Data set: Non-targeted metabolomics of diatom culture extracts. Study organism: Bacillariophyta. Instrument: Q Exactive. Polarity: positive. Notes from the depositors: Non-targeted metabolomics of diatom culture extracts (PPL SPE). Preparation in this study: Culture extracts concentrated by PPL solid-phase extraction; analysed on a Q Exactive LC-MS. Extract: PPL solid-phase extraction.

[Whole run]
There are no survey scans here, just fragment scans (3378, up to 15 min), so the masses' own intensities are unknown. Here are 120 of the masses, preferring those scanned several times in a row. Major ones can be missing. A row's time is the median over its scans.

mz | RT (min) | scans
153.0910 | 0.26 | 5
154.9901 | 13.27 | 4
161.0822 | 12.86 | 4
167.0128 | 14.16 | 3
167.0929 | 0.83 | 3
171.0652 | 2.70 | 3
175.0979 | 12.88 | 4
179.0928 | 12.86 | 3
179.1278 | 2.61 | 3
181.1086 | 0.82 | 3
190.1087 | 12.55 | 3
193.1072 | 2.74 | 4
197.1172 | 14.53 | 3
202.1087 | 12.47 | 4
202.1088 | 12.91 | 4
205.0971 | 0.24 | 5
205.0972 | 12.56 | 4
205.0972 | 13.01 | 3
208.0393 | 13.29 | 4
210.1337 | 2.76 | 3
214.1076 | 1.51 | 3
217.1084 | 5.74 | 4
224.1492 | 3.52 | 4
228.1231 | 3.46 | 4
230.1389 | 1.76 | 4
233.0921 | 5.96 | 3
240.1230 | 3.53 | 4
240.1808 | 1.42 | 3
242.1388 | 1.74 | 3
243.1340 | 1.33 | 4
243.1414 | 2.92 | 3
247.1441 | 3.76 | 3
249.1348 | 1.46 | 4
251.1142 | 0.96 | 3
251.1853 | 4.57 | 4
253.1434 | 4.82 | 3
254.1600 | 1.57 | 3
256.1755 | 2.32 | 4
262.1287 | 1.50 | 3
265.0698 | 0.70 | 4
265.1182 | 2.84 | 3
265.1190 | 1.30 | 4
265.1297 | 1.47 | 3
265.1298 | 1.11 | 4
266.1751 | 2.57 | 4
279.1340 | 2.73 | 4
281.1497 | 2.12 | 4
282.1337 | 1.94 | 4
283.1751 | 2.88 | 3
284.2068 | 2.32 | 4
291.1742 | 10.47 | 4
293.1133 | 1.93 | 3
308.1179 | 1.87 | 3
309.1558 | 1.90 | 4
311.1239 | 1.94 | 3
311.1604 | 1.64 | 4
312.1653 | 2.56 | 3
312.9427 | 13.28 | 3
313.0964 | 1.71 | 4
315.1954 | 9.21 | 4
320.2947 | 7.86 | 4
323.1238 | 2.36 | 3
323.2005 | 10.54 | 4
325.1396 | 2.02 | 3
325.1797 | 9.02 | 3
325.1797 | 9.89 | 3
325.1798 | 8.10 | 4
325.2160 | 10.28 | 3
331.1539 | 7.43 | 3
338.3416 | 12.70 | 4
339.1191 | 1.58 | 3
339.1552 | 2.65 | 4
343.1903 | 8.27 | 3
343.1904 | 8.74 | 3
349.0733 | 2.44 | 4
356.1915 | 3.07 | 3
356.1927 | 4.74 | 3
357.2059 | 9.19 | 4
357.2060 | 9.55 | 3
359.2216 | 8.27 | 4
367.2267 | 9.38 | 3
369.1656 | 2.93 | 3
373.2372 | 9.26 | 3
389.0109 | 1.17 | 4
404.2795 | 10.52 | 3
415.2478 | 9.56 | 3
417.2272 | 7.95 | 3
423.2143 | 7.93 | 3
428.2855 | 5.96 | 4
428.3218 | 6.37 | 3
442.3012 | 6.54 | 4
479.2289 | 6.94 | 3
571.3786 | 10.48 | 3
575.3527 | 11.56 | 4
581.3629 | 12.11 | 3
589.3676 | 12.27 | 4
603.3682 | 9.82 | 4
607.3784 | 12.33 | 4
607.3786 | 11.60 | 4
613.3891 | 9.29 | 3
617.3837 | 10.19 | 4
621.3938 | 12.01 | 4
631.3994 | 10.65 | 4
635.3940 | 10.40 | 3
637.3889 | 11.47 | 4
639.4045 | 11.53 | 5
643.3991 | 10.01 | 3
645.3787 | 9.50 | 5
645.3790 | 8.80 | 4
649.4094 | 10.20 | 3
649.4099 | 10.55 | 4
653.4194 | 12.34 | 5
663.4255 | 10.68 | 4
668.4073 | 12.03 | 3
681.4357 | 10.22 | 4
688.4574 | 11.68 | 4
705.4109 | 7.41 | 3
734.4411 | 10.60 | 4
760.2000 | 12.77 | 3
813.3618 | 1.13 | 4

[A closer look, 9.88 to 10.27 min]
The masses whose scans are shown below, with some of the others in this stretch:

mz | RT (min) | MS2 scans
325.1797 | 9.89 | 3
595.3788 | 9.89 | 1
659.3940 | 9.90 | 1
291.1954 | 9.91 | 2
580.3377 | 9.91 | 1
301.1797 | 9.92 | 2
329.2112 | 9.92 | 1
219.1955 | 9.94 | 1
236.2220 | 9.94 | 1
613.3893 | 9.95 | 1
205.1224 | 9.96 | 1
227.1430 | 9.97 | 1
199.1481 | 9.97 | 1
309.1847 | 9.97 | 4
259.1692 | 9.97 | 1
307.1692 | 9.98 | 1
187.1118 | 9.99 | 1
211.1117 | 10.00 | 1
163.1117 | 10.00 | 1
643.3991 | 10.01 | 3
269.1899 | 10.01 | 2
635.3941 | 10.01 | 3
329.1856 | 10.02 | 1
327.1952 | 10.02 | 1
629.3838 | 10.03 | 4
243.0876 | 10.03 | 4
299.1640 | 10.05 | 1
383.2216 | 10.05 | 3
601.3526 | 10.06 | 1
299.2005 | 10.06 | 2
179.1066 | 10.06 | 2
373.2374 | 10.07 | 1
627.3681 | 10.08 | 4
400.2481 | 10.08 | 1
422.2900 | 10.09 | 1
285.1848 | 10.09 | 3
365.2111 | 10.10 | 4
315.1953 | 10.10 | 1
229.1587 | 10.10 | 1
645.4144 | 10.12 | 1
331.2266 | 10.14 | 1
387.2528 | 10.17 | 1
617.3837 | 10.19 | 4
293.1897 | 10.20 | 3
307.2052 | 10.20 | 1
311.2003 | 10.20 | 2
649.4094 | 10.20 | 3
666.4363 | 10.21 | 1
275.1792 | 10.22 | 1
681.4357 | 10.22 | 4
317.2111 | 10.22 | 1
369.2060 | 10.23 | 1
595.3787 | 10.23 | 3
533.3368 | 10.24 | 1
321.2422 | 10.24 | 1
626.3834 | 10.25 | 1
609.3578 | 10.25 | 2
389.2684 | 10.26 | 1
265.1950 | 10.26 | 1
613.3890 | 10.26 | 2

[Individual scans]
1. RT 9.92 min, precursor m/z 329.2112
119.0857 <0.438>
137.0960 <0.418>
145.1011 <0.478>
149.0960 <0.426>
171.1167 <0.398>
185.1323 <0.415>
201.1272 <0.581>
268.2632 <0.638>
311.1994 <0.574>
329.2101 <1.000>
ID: Composition C21H29O3+; not identified further.
Chance of each structure for C21H28O3 [M+H]+:
- CC(C=CC1=C(C)C(=O)C(=CO)CC1(C)C)=CC=CC(C)=CCO 0.06
- COC1(C)C=C(C)C(C=CC(C)=CC=CC(C)=CC(=O)O)C(C)=C1 0.04
- not listed 0.90
Peak formulas, by exact mass:
- m/z 329.2101 C21H29O3+ precursor
- m/z 201.1272 C14H17O+
- m/z 185.1323 C14H17+
- m/z 171.1167 C13H15+
- m/z 137.0960 C9H13O+
- m/z 119.0857 C9H11+

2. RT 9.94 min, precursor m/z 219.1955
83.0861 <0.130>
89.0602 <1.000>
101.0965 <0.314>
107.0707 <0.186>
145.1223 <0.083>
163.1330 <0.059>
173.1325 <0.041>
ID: Likely 1-[2-(2-butoxyethoxy)ethoxy]butane, CCCCOCCOCCOCCCC (C12H26O3, [M+H]+).
Chance of each structure for C12H26O3 [M+H]+:
- 1-[2-(2-butoxyethoxy)ethoxy]butane, CCCCOCCOCCOCCCC 0.71
- not listed 0.29
Peak formulas, by exact mass:
- m/z 163.1330 C8H19O3+
- m/z 145.1223 C8H17O2+
- m/z 107.0707 C4H11O3+
- m/z 101.0965 C6H13O+
- m/z 83.0861 C6H11+

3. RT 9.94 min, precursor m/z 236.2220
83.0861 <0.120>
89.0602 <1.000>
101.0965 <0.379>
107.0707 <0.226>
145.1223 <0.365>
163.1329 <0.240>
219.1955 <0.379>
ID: Comes out with scan 2, and the two masses fit one molecule, C12H26O3, as [M+H]+ there and [M+NH4]+ here. Likely 1-[2-(2-butoxyethoxy)ethoxy]butane, CCCCOCCOCCOCCCC (C12H26O3, [M+NH4]+). Likely class: Organooxygen compounds.
Chance of each structure for C12H26O3 [M+NH4]+:
- 1-[2-(2-butoxyethoxy)ethoxy]butane, CCCCOCCOCCOCCCC 0.80
- not listed 0.20
Peak formulas, by exact mass:
- m/z 219.1955 C12H27O3+
- m/z 163.1329 C8H19O3+
- m/z 107.0707 C4H11O3+
- m/z 101.0965 C6H13O+
- m/z 83.0861 C6H11+

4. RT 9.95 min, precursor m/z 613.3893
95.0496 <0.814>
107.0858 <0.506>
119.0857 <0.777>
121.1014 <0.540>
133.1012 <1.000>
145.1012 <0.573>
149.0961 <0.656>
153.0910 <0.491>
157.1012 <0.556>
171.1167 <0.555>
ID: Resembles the [M+H]+ spectrum of Astaxanthin (CC(C=CC=C(C)C=CC1C(C)C(=O)C(=O)CC1(C)C)=CC=CC=C(C)C=CC=C(C)C=CC1C(C)C(=O)C(=O)CC1(C)C, m/z 597.3938); the precursor differs by +O. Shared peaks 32, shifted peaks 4. That gives C40H52O5 ([M+H]+). The scaffold is a hypothesis.
Peak formulas, by exact mass:
- m/z 171.1167 C13H15+
- m/z 157.1012 C12H13+
- m/z 153.0910 C9H13O2+
- m/z 119.0857 C9H11+
- m/z 107.0858 C8H11+
- m/z 95.0496 C6H7O+

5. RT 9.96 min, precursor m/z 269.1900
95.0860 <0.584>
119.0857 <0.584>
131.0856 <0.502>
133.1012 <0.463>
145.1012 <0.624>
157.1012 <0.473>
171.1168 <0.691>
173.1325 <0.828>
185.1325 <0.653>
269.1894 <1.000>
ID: Composition C19H25O+; not identified further.
Peak formulas, by exact mass:
- m/z 269.1894 C19H25O+ precursor
- m/z 185.1325 C14H17+
- m/z 173.1325 C13H17+
- m/z 171.1168 C13H15+
- m/z 157.1012 C12H13+
- m/z 131.0856 C10H11+
- m/z 119.0857 C9H11+
- m/z 95.0860 C7H11+

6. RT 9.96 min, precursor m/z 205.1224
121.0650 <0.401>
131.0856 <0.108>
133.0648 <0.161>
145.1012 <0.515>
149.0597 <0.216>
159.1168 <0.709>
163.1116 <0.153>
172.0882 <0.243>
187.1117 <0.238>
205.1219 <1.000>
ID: Composition C13H17O2+; not identified further.
Peak formulas, by exact mass:
- m/z 205.1219 C13H17O2+ precursor
- m/z 187.1117 C13H15O+
- m/z 172.0882 C12H12O+•
- m/z 163.1116 C11H15O+
- m/z 159.1168 C12H15+
- m/z 149.0597 C9H9O2+
- m/z 133.0648 C9H9O+
- m/z 131.0856 C10H11+
- m/z 121.0650 C8H9O+

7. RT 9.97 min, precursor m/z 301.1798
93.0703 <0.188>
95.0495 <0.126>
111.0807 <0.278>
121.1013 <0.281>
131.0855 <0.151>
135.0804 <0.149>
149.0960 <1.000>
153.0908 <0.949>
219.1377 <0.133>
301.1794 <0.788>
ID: Composition C19H25O3+; not identified further.
Peak formulas, by exact mass:
- m/z 301.1794 C19H25O3+ precursor
- m/z 219.1377 C14H19O2+
- m/z 153.0908 C9H13O2+
- m/z 131.0855 C10H11+
- m/z 111.0807 C7H11O+
- m/z 95.0495 C6H7O+
- m/z 93.0703 C7H9+

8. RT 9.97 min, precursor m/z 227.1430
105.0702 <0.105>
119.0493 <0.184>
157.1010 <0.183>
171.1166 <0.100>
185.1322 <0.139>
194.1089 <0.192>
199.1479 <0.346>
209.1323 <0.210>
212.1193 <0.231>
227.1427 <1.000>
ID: Composition C16H19O+; not identified further.
Peak formulas, by exact mass:
- m/z 227.1427 C16H19O+ precursor
- m/z 212.1193 C15H16O+•
- m/z 209.1323 C16H17+
- m/z 199.1479 C15H19+
- m/z 194.1089 C15H14+•
- m/z 185.1322 C14H17+
- m/z 171.1166 C13H15+
- m/z 157.1010 C12H13+
- m/z 119.0493 C8H7O+
- m/z 105.0702 C8H9+

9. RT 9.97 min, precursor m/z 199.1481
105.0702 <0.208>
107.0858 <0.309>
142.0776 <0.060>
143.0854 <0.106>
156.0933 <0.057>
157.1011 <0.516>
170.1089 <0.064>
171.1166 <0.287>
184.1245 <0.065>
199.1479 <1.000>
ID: Composition C15H19+; not identified further.
Peak formulas, by exact mass:
- m/z 199.1479 C15H19+ precursor
- m/z 184.1245 C14H16+•
- m/z 171.1166 C13H15+
- m/z 170.1089 C13H14+•
- m/z 157.1011 C12H13+
- m/z 156.0933 C12H12+•
- m/z 143.0854 C11H11+
- m/z 142.0776 C11H10+•
- m/z 107.0858 C8H11+
- m/z 105.0702 C8H9+

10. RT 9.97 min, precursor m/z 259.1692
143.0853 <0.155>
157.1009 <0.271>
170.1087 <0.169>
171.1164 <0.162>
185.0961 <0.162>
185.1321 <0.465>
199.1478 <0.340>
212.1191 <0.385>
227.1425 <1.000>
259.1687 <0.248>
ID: Composition C17H23O2+; not identified further.
Peak formulas, by exact mass:
- m/z 259.1687 C17H23O2+ precursor
- m/z 227.1425 C16H19O+
- m/z 212.1191 C15H16O+•
- m/z 199.1478 C15H19+
- m/z 185.1321 C14H17+
- m/z 185.0961 C13H13O+
- m/z 171.1164 C13H15+
- m/z 170.1087 C13H14+•
- m/z 157.1009 C12H13+
- m/z 143.0853 C11H11+

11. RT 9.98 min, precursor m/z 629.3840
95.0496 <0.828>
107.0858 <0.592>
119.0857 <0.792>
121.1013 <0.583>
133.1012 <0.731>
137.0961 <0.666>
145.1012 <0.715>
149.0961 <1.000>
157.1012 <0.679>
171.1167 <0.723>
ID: Composition C40H53O6+; not identified further. Likely class: Prenol lipids.
Peak formulas, by exact mass:
- m/z 171.1167 C13H15+
- m/z 157.1012 C12H13+
- m/z 137.0961 C9H13O+
- m/z 119.0857 C9H11+
- m/z 107.0858 C8H11+
- m/z 95.0496 C6H7O+

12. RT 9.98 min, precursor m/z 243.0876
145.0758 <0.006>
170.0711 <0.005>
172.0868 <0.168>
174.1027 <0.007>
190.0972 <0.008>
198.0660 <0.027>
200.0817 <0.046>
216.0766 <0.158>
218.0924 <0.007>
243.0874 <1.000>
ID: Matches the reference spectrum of lumichrome. Formula C12H10N4O2, ion [M+H]+, structure Cc1cc2nc3nc(O)nc(O)c3nc2cc1C.
Peak formulas, by exact mass:
- m/z 243.0874 C12H11N4O2+ precursor
- m/z 216.0766 C11H10N3O2+
- m/z 200.0817 C11H10N3O+
- m/z 198.0660 C11H8N3O+
- m/z 172.0868 C10H10N3+

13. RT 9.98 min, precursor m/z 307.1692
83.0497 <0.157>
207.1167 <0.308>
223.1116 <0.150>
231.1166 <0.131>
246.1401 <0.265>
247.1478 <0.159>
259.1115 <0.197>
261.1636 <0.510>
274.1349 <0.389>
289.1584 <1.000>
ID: Composition C21H23O2+; not identified further.
Peak formulas, by exact mass:
- m/z 289.1584 C21H21O+
- m/z 274.1349 C20H18O+•
- m/z 261.1636 C20H21+
- m/z 259.1115 C19H15O+
- m/z 247.1478 C19H19+
- m/z 246.1401 C19H18+•
- m/z 231.1166 C18H15+
- m/z 223.1116 C16H15O+
- m/z 207.1167 C16H15+
- m/z 83.0497 C5H7O+

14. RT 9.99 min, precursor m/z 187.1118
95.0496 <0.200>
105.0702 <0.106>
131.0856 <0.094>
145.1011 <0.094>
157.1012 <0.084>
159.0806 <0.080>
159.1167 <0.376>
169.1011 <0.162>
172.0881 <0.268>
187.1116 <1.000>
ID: Composition C13H15O+; not identified further.
Peak formulas, by exact mass:
- m/z 187.1116 C13H15O+ precursor
- m/z 172.0881 C12H12O+•
- m/z 169.1011 C13H13+
- m/z 159.1167 C12H15+
- m/z 159.0806 C11H11O+
- m/z 157.1012 C12H13+
- m/z 131.0856 C10H11+
- m/z 105.0702 C8H9+
- m/z 95.0496 C6H7O+

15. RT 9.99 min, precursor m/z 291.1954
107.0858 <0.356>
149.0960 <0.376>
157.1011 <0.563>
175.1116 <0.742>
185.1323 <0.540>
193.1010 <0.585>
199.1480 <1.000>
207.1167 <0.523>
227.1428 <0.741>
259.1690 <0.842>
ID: Composition C18H27O3+; not identified further.
Peak formulas, by exact mass:
- m/z 259.1690 C17H23O2+
- m/z 227.1428 C16H19O+
- m/z 207.1167 C16H15+
- m/z 199.1480 C15H19+
- m/z 193.1010 C15H13+
- m/z 185.1323 C14H17+
- m/z 175.1116 C12H15O+
- m/z 157.1011 C12H13+
- m/z 107.0858 C8H11+

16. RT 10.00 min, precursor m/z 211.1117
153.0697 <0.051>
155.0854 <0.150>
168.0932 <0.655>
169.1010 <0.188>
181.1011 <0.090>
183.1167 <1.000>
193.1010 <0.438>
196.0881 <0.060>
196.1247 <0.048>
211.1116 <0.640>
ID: Tentative composition C15H15O+. The call may need more than this one scan.
Peak formulas, by exact mass:
- m/z 211.1116 C15H15O+ precursor
- m/z 193.1010 C15H13+
- m/z 183.1167 C14H15+
- m/z 181.1011 C14H13+
- m/z 169.1010 C13H13+
- m/z 168.0932 C13H12+•
- m/z 155.0854 C12H11+
- m/z 153.0697 C12H9+

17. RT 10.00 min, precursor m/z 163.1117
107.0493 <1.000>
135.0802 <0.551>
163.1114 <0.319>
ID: Composition C11H15O+; not identified further.
Peak formulas, by exact mass:
- m/z 163.1114 C11H15O+ precursor
- m/z 107.0493 C7H7O+

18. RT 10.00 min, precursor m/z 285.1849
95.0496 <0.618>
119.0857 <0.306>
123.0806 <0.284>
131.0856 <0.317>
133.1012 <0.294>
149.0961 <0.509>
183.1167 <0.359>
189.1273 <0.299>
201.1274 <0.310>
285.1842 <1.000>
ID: Composition C19H25O2+; not identified further.
Peak formulas, by exact mass:
- m/z 285.1842 C19H25O2+ precursor
- m/z 201.1274 C14H17O+
- m/z 189.1273 C13H17O+
- m/z 183.1167 C14H15+
- m/z 131.0856 C10H11+
- m/z 119.0857 C9H11+
- m/z 95.0496 C6H7O+

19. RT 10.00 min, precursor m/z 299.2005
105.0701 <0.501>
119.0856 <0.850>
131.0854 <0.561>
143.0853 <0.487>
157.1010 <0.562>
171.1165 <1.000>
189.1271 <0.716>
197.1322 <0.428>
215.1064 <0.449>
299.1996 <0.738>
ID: Composition C20H27O2+; not identified further.
Peak formulas, by exact mass:
- m/z 299.1996 C20H27O2+ precursor
- m/z 215.1064 C14H15O2+
- m/z 197.1322 C15H17+
- m/z 189.1271 C13H17O+
- m/z 171.1165 C13H15+
- m/z 157.1010 C12H13+
- m/z 143.0853 C11H11+
- m/z 131.0854 C10H11+
- m/z 119.0856 C9H11+
- m/z 105.0701 C8H9+

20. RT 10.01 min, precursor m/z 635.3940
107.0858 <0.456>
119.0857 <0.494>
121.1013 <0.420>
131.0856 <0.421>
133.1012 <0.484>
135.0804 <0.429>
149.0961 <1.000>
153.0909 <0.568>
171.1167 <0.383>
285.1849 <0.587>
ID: Tentative formulas, best first: C39H55O7+ 0.88. The first would be C39H54O7 as [M+H]+. Under C39H55O7+: assigned ions: 285.1849 C19H25O2+, 171.1167 C13H15+, 153.0909 C9H13O2+, 131.0856 C10H11+, 119.0857 C9H11+, 107.0858 C8H11+.

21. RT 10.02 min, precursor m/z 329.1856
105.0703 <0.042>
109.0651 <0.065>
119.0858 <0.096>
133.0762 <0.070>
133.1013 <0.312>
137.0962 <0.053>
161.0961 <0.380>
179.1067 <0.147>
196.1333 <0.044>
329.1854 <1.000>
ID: Best formula C19H24N2O3 as [M+H]+; not identified further.
Peak formulas, by exact mass:
- m/z 329.1854 C19H25N2O3+ precursor
- m/z 196.1333 C11H18NO2+
- m/z 179.1067 C11H15O2+
- m/z 161.0961 C11H13O+
- m/z 137.0962 C9H13O+
- m/z 133.0762 C8H9N2+
- m/z 119.0858 C9H11+
- m/z 109.0651 C7H9O+
- m/z 105.0703 C8H9+

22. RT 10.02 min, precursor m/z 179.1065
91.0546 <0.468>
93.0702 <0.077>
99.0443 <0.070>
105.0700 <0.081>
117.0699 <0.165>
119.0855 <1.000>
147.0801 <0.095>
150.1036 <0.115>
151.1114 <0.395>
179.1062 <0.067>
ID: Composition C11H15O2+; not identified further.
Peak formulas, by exact mass:
- m/z 179.1062 C11H15O2+ precursor
- m/z 151.1114 C10H15O+
- m/z 150.1036 C10H14O+•
- m/z 147.0801 C10H11O+
- m/z 119.0855 C9H11+
- m/z 117.0699 C9H9+
- m/z 105.0700 C8H9+
- m/z 99.0443 C5H7O2+
- m/z 93.0702 C7H9+
- m/z 91.0546 C7H7+

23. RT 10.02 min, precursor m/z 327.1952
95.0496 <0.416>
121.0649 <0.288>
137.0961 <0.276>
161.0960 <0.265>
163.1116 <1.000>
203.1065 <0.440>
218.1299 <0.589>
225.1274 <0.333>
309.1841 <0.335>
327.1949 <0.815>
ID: Composition C21H27O3+; not identified further.
Peak formulas, by exact mass:
- m/z 327.1949 C21H27O3+ precursor
- m/z 225.1274 C16H17O+
- m/z 218.1299 C14H18O2+•
- m/z 203.1065 C13H15O2+
- m/z 163.1116 C11H15O+
- m/z 161.0960 C11H13O+
- m/z 137.0961 C9H13O+
- m/z 121.0649 C8H9O+
- m/z 95.0496 C6H7O+

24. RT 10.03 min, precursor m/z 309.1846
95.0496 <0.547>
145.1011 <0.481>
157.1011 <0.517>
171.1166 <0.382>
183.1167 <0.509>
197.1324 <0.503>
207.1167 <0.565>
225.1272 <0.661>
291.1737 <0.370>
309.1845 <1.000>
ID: Composition C21H25O2+; not identified further.
Peak formulas, by exact mass:
- m/z 309.1845 C21H25O2+ precursor
- m/z 291.1737 C21H23O+
- m/z 225.1272 C16H17O+
- m/z 207.1167 C16H15+
- m/z 197.1324 C15H17+
- m/z 183.1167 C14H15+
- m/z 171.1166 C13H15+
- m/z 157.1011 C12H13+
- m/z 95.0496 C6H7O+

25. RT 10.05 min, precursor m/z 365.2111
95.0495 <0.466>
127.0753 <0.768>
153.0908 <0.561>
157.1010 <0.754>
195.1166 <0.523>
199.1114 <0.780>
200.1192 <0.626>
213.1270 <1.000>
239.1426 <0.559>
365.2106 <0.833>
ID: Composition C24H29O3+; not identified further.
Peak formulas, by exact mass:
- m/z 365.2106 C24H29O3+ precursor
- m/z 239.1426 C17H19O+
- m/z 213.1270 C15H17O+
- m/z 200.1192 C14H16O+•
- m/z 199.1114 C14H15O+
- m/z 195.1166 C15H15+
- m/z 157.1010 C12H13+
- m/z 153.0908 C9H13O2+
- m/z 127.0753 C7H11O2+
- m/z 95.0495 C6H7O+

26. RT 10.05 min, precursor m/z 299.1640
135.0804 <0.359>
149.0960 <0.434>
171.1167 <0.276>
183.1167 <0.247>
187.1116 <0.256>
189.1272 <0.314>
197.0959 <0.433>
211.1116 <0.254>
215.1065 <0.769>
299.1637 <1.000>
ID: Composition C19H23O3+; not identified further.
Peak formulas, by exact mass:
- m/z 299.1637 C19H23O3+ precursor
- m/z 215.1065 C14H15O2+
- m/z 211.1116 C15H15O+
- m/z 197.0959 C14H13O+
- m/z 189.1272 C13H17O+
- m/z 187.1116 C13H15O+
- m/z 183.1167 C14H15+
- m/z 171.1167 C13H15+

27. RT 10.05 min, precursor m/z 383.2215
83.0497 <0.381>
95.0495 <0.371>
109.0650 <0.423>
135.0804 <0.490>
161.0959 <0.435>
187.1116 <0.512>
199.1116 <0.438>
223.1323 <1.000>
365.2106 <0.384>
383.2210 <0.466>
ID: Composition C24H31O4+; not identified further.
Peak formulas, by exact mass:
- m/z 383.2210 C24H31O4+ precursor
- m/z 365.2106 C24H29O3+
- m/z 223.1323 C13H19O3+
- m/z 199.1116 C14H15O+
- m/z 187.1116 C13H15O+
- m/z 161.0959 C11H13O+
- m/z 109.0650 C7H9O+
- m/z 95.0495 C6H7O+
- m/z 83.0497 C5H7O+

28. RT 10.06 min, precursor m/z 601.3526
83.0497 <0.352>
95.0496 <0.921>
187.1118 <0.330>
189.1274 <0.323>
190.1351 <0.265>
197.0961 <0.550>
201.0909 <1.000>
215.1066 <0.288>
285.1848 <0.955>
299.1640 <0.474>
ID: Tentative composition C38H49O6+.
Peak formulas, by exact mass:
- m/z 299.1640 C19H23O3+
- m/z 285.1848 C19H25O2+
- m/z 215.1066 C14H15O2+
- m/z 201.0909 C13H13O2+
- m/z 197.0961 C14H13O+
- m/z 190.1351 C13H18O+•
- m/z 189.1274 C13H17O+
- m/z 187.1118 C13H15O+
- m/z 95.0496 C6H7O+
- m/z 83.0497 C5H7O+

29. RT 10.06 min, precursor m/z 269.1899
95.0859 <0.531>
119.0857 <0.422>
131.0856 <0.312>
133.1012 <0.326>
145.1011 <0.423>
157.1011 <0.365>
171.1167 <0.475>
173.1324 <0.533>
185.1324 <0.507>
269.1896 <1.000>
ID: Composition C19H25O+; not identified further.
Peak formulas, by exact mass:
- m/z 269.1896 C19H25O+ precursor
- m/z 185.1324 C14H17+
- m/z 173.1324 C13H17+
- m/z 171.1167 C13H15+
- m/z 157.1011 C12H13+
- m/z 131.0856 C10H11+
- m/z 119.0857 C9H11+
- m/z 95.0859 C7H11+

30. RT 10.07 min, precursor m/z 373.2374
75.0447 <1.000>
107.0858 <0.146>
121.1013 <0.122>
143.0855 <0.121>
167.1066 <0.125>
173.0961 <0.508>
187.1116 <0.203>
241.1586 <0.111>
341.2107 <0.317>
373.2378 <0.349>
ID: Composition C23H33O4+; not identified further.
Peak formulas, by exact mass:
- m/z 373.2378 C23H33O4+ precursor
- m/z 341.2107 C22H29O3+
- m/z 241.1586 C17H21O+
- m/z 187.1116 C13H15O+
- m/z 173.0961 C12H13O+
- m/z 167.1066 C10H15O2+
- m/z 143.0855 C11H11+
- m/z 107.0858 C8H11+
- m/z 75.0447 C3H7O2+

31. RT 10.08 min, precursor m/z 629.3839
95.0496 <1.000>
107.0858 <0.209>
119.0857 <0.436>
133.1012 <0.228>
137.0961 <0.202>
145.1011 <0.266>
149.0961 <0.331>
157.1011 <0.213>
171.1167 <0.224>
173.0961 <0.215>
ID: Composition C40H53O6+; not identified further.
Peak formulas, by exact mass:
- m/z 173.0961 C12H13O+
- m/z 171.1167 C13H15+
- m/z 157.1011 C12H13+
- m/z 137.0961 C9H13O+
- m/z 119.0857 C9H11+
- m/z 107.0858 C8H11+
- m/z 95.0496 C6H7O+

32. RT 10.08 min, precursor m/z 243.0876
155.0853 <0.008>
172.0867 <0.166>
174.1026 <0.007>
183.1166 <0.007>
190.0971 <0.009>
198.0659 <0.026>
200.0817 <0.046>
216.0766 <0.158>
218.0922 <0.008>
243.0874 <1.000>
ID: Level 2: lumichrome | C12H10N4O2 | [M+H]+ | Cc1cc2nc3nc(O)nc(O)c3nc2cc1C.
Peak formulas, by exact mass:
- m/z 243.0874 C12H11N4O2+ precursor
- m/z 216.0766 C11H10N3O2+
- m/z 200.0817 C11H10N3O+
- m/z 198.0659 C11H8N3O+
- m/z 172.0867 C10H10N3+

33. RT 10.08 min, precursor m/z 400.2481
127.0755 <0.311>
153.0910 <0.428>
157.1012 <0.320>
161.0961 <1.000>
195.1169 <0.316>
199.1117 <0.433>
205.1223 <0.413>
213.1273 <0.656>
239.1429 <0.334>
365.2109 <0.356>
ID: Ion C24H34NO4+, likely [M+NH4]+ of C24H30O4; structure open.
Peak formulas, by exact mass:
- m/z 365.2109 C24H29O3+
- m/z 239.1429 C17H19O+
- m/z 213.1273 C15H17O+
- m/z 205.1223 C13H17O2+
- m/z 199.1117 C14H15O+
- m/z 195.1169 C15H15+
- m/z 161.0961 C11H13O+
- m/z 157.1012 C12H13+
- m/z 153.0910 C9H13O2+
- m/z 127.0755 C7H11O2+

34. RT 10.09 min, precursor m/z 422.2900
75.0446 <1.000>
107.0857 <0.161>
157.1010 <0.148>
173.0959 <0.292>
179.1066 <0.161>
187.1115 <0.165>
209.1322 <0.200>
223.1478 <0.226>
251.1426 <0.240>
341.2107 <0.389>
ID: Tentative composition C24H40NO5+.
Peak formulas, by exact mass:
- m/z 341.2107 C22H29O3+
- m/z 223.1478 C17H19+
- m/z 209.1322 C16H17+
- m/z 187.1115 C13H15O+
- m/z 179.1066 C11H15O2+
- m/z 173.0959 C12H13O+
- m/z 157.1010 C12H13+
- m/z 107.0857 C8H11+
- m/z 75.0446 C3H7O2+

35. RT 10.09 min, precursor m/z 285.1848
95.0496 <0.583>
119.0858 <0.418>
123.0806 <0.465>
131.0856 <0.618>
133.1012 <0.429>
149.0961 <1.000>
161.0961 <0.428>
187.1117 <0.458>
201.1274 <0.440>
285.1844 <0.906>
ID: Composition C19H25O2+; not identified further.
Peak formulas, by exact mass:
- m/z 285.1844 C19H25O2+ precursor
- m/z 201.1274 C14H17O+
- m/z 187.1117 C13H15O+
- m/z 161.0961 C11H13O+
- m/z 131.0856 C10H11+
- m/z 119.0858 C9H11+
- m/z 95.0496 C6H7O+

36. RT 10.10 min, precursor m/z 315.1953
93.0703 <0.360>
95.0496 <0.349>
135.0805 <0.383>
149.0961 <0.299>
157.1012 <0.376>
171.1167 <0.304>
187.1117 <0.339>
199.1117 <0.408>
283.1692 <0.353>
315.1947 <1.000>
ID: Composition C20H27O3+; not identified further.
Peak formulas, by exact mass:
- m/z 315.1947 C20H27O3+ precursor
- m/z 283.1692 C19H23O2+
- m/z 199.1117 C14H15O+
- m/z 187.1117 C13H15O+
- m/z 171.1167 C13H15+
- m/z 157.1012 C12H13+
- m/z 95.0496 C6H7O+
- m/z 93.0703 C7H9+

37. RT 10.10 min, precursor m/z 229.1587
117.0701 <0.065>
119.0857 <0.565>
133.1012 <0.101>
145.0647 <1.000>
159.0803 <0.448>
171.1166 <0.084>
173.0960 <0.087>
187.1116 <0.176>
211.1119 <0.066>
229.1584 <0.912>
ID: Composition C16H21O+; not identified further.
Peak formulas, by exact mass:
- m/z 229.1584 C16H21O+ precursor
- m/z 187.1116 C13H15O+
- m/z 173.0960 C12H13O+
- m/z 171.1166 C13H15+
- m/z 159.0803 C11H11O+
- m/z 145.0647 C10H9O+
- m/z 119.0857 C9H11+
- m/z 117.0701 C9H9+

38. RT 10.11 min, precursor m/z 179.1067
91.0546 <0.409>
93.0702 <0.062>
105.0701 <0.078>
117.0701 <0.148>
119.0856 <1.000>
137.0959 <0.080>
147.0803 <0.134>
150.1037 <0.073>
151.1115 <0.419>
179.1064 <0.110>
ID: Composition C11H15O2+; not identified further.
Peak formulas, by exact mass:
- m/z 179.1064 C11H15O2+ precursor
- m/z 151.1115 C10H15O+
- m/z 147.0803 C10H11O+
- m/z 137.0959 C9H13O+
- m/z 119.0856 C9H11+
- m/z 117.0701 C9H9+
- m/z 105.0701 C8H9+
- m/z 93.0702 C7H9+
- m/z 91.0546 C7H7+

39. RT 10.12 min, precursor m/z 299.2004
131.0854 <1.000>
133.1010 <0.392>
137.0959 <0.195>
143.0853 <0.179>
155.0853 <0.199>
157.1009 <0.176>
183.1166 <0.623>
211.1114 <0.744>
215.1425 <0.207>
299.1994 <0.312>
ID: Composition C20H27O2+; not identified further.
Peak formulas, by exact mass:
- m/z 299.1994 C20H27O2+ precursor
- m/z 215.1425 C15H19O+
- m/z 211.1114 C15H15O+
- m/z 183.1166 C14H15+
- m/z 157.1009 C12H13+
- m/z 155.0853 C12H11+
- m/z 143.0853 C11H11+
- m/z 137.0959 C9H13O+
- m/z 131.0854 C10H11+

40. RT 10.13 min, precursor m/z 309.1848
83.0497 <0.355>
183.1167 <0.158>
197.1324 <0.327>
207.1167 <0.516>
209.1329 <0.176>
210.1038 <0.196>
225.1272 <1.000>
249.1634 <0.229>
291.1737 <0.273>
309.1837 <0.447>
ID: Composition C21H25O2+; not identified further.
Peak formulas, by exact mass:
- m/z 309.1837 C21H25O2+ precursor
- m/z 291.1737 C21H23O+
- m/z 249.1634 C19H21+
- m/z 225.1272 C16H17O+
- m/z 210.1038 C15H14O+•
- m/z 209.1329 C16H17+
- m/z 207.1167 C16H15+
- m/z 197.1324 C15H17+
- m/z 183.1167 C14H15+
- m/z 83.0497 C5H7O+

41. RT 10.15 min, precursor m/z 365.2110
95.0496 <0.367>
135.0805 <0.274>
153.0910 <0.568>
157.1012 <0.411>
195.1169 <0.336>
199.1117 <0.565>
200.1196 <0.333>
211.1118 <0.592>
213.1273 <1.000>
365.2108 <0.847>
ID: Composition C24H29O3+; not identified further.
Peak formulas, by exact mass:
- m/z 365.2108 C24H29O3+ precursor
- m/z 213.1273 C15H17O+
- m/z 211.1118 C15H15O+
- m/z 200.1196 C14H16O+•
- m/z 199.1117 C14H15O+
- m/z 195.1169 C15H15+
- m/z 157.1012 C12H13+
- m/z 153.0910 C9H13O2+
- m/z 95.0496 C6H7O+

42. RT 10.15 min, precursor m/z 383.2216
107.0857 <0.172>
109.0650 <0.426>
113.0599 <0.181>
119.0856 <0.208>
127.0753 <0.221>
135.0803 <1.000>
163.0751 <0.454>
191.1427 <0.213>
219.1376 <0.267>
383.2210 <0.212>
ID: Composition C24H31O4+; not identified further.
Peak formulas, by exact mass:
- m/z 383.2210 C24H31O4+ precursor
- m/z 219.1376 C14H19O2+
- m/z 191.1427 C13H19O+
- m/z 163.0751 C10H11O2+
- m/z 127.0753 C7H11O2+
- m/z 119.0856 C9H11+
- m/z 113.0599 C6H9O2+
- m/z 109.0650 C7H9O+
- m/z 107.0857 C8H11+

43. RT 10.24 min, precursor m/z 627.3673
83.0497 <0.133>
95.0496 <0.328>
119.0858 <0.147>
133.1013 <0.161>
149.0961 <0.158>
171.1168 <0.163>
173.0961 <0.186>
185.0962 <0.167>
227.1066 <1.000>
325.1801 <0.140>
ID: Tentative formulas, best first: C40H51O6+ 0.46. By mass alone: 171.1168 C13H15+, 119.0858 C9H11+, 95.0496 C6H7O+.

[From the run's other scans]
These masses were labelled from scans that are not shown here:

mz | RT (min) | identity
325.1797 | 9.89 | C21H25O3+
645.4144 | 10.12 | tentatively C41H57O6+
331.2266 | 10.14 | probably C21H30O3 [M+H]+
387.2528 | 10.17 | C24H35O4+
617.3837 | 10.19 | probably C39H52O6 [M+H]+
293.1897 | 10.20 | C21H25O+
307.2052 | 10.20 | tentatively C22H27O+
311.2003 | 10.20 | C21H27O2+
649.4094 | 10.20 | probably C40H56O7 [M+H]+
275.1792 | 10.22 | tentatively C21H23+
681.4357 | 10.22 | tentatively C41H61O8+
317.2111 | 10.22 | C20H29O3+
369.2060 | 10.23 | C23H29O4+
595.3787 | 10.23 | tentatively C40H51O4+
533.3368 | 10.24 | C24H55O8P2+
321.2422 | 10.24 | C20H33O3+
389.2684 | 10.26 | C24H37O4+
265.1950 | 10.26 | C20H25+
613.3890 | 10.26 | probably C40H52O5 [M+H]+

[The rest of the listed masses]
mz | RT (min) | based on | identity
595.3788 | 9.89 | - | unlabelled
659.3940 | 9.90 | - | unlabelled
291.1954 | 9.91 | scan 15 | C18H27O3+
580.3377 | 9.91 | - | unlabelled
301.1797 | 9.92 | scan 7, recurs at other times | C19H25O3+ (perhaps background, or a peak's tail)
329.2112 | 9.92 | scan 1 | C21H29O3+
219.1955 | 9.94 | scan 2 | likely 1-[2-(2-butoxyethoxy)ethoxy]butane, C12H26O3 [M+H]+, usually a lab contaminant
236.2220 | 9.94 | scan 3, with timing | probably [M+NH4]+ of the molecule that gives 219.1955 (likely 1-[2-(2-butoxyethoxy)ethoxy]butane), usually a lab contaminant
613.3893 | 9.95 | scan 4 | probably C40H52O5 [M+H]+
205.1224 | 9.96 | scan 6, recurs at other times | C13H17O2+ (perhaps background, or a peak's tail)
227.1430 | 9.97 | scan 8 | C16H19O+
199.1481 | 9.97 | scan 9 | C15H19+
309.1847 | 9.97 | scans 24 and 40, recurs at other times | C21H25O2+ (perhaps background, or a peak's tail)
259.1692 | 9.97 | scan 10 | C17H23O2+
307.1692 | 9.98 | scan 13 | C21H23O2+
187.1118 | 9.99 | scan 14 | C13H15O+
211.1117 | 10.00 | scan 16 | tentatively C15H15O+
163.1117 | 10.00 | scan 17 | C11H15O+
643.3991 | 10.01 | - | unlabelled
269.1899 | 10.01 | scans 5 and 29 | C19H25O+
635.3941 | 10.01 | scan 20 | unlabelled
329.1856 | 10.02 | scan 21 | probably C19H24N2O3 [M+H]+
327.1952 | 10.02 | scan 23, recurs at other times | C21H27O3+ (perhaps background, or a peak's tail)
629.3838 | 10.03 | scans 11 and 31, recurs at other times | C40H53O6+ (perhaps background, or a peak's tail)
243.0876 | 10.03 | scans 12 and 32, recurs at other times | putatively lumichrome, C12H10N4O2 [M+H]+ (perhaps background, or a peak's tail)
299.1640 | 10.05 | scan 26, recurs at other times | C19H23O3+ (perhaps background, or a peak's tail)
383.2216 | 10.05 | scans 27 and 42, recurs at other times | C24H31O4+ (perhaps background, or a peak's tail)
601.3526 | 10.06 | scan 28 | tentatively C38H49O6+
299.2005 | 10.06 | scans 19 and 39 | C20H27O2+
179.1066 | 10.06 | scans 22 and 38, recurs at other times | C11H15O2+ (perhaps background, or a peak's tail)
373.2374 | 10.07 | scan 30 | C23H33O4+
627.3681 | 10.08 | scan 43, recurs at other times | unlabelled (perhaps background, or a peak's tail)
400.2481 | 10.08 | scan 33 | probably C24H30O4 [M+NH4]+
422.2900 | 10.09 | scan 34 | tentatively C24H40NO5+
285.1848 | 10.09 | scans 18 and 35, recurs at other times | C19H25O2+ (perhaps background, or a peak's tail)
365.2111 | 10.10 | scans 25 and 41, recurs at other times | C24H29O3+ (perhaps background, or a peak's tail)
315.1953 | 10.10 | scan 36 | C20H27O3+
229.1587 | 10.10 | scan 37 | C16H21O+
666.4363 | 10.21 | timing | probably [M+NH4]+ of the molecule that gives 649.4094 (C40H56O7)
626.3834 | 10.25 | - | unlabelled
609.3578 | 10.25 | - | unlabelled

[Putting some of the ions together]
- At 9.94 min, 2 masses probably come from one molecule, likely 1-[2-(2-butoxyethoxy)ethoxy]butane (C12H26O3), usually a lab contaminant: 219.1955 [M+H]+ and 236.2220 [M+NH4]+.
- At 10.20 min, 2 masses probably come from one molecule, C40H56O7: 649.4094 [M+H]+ and 666.4363 [M+NH4]+.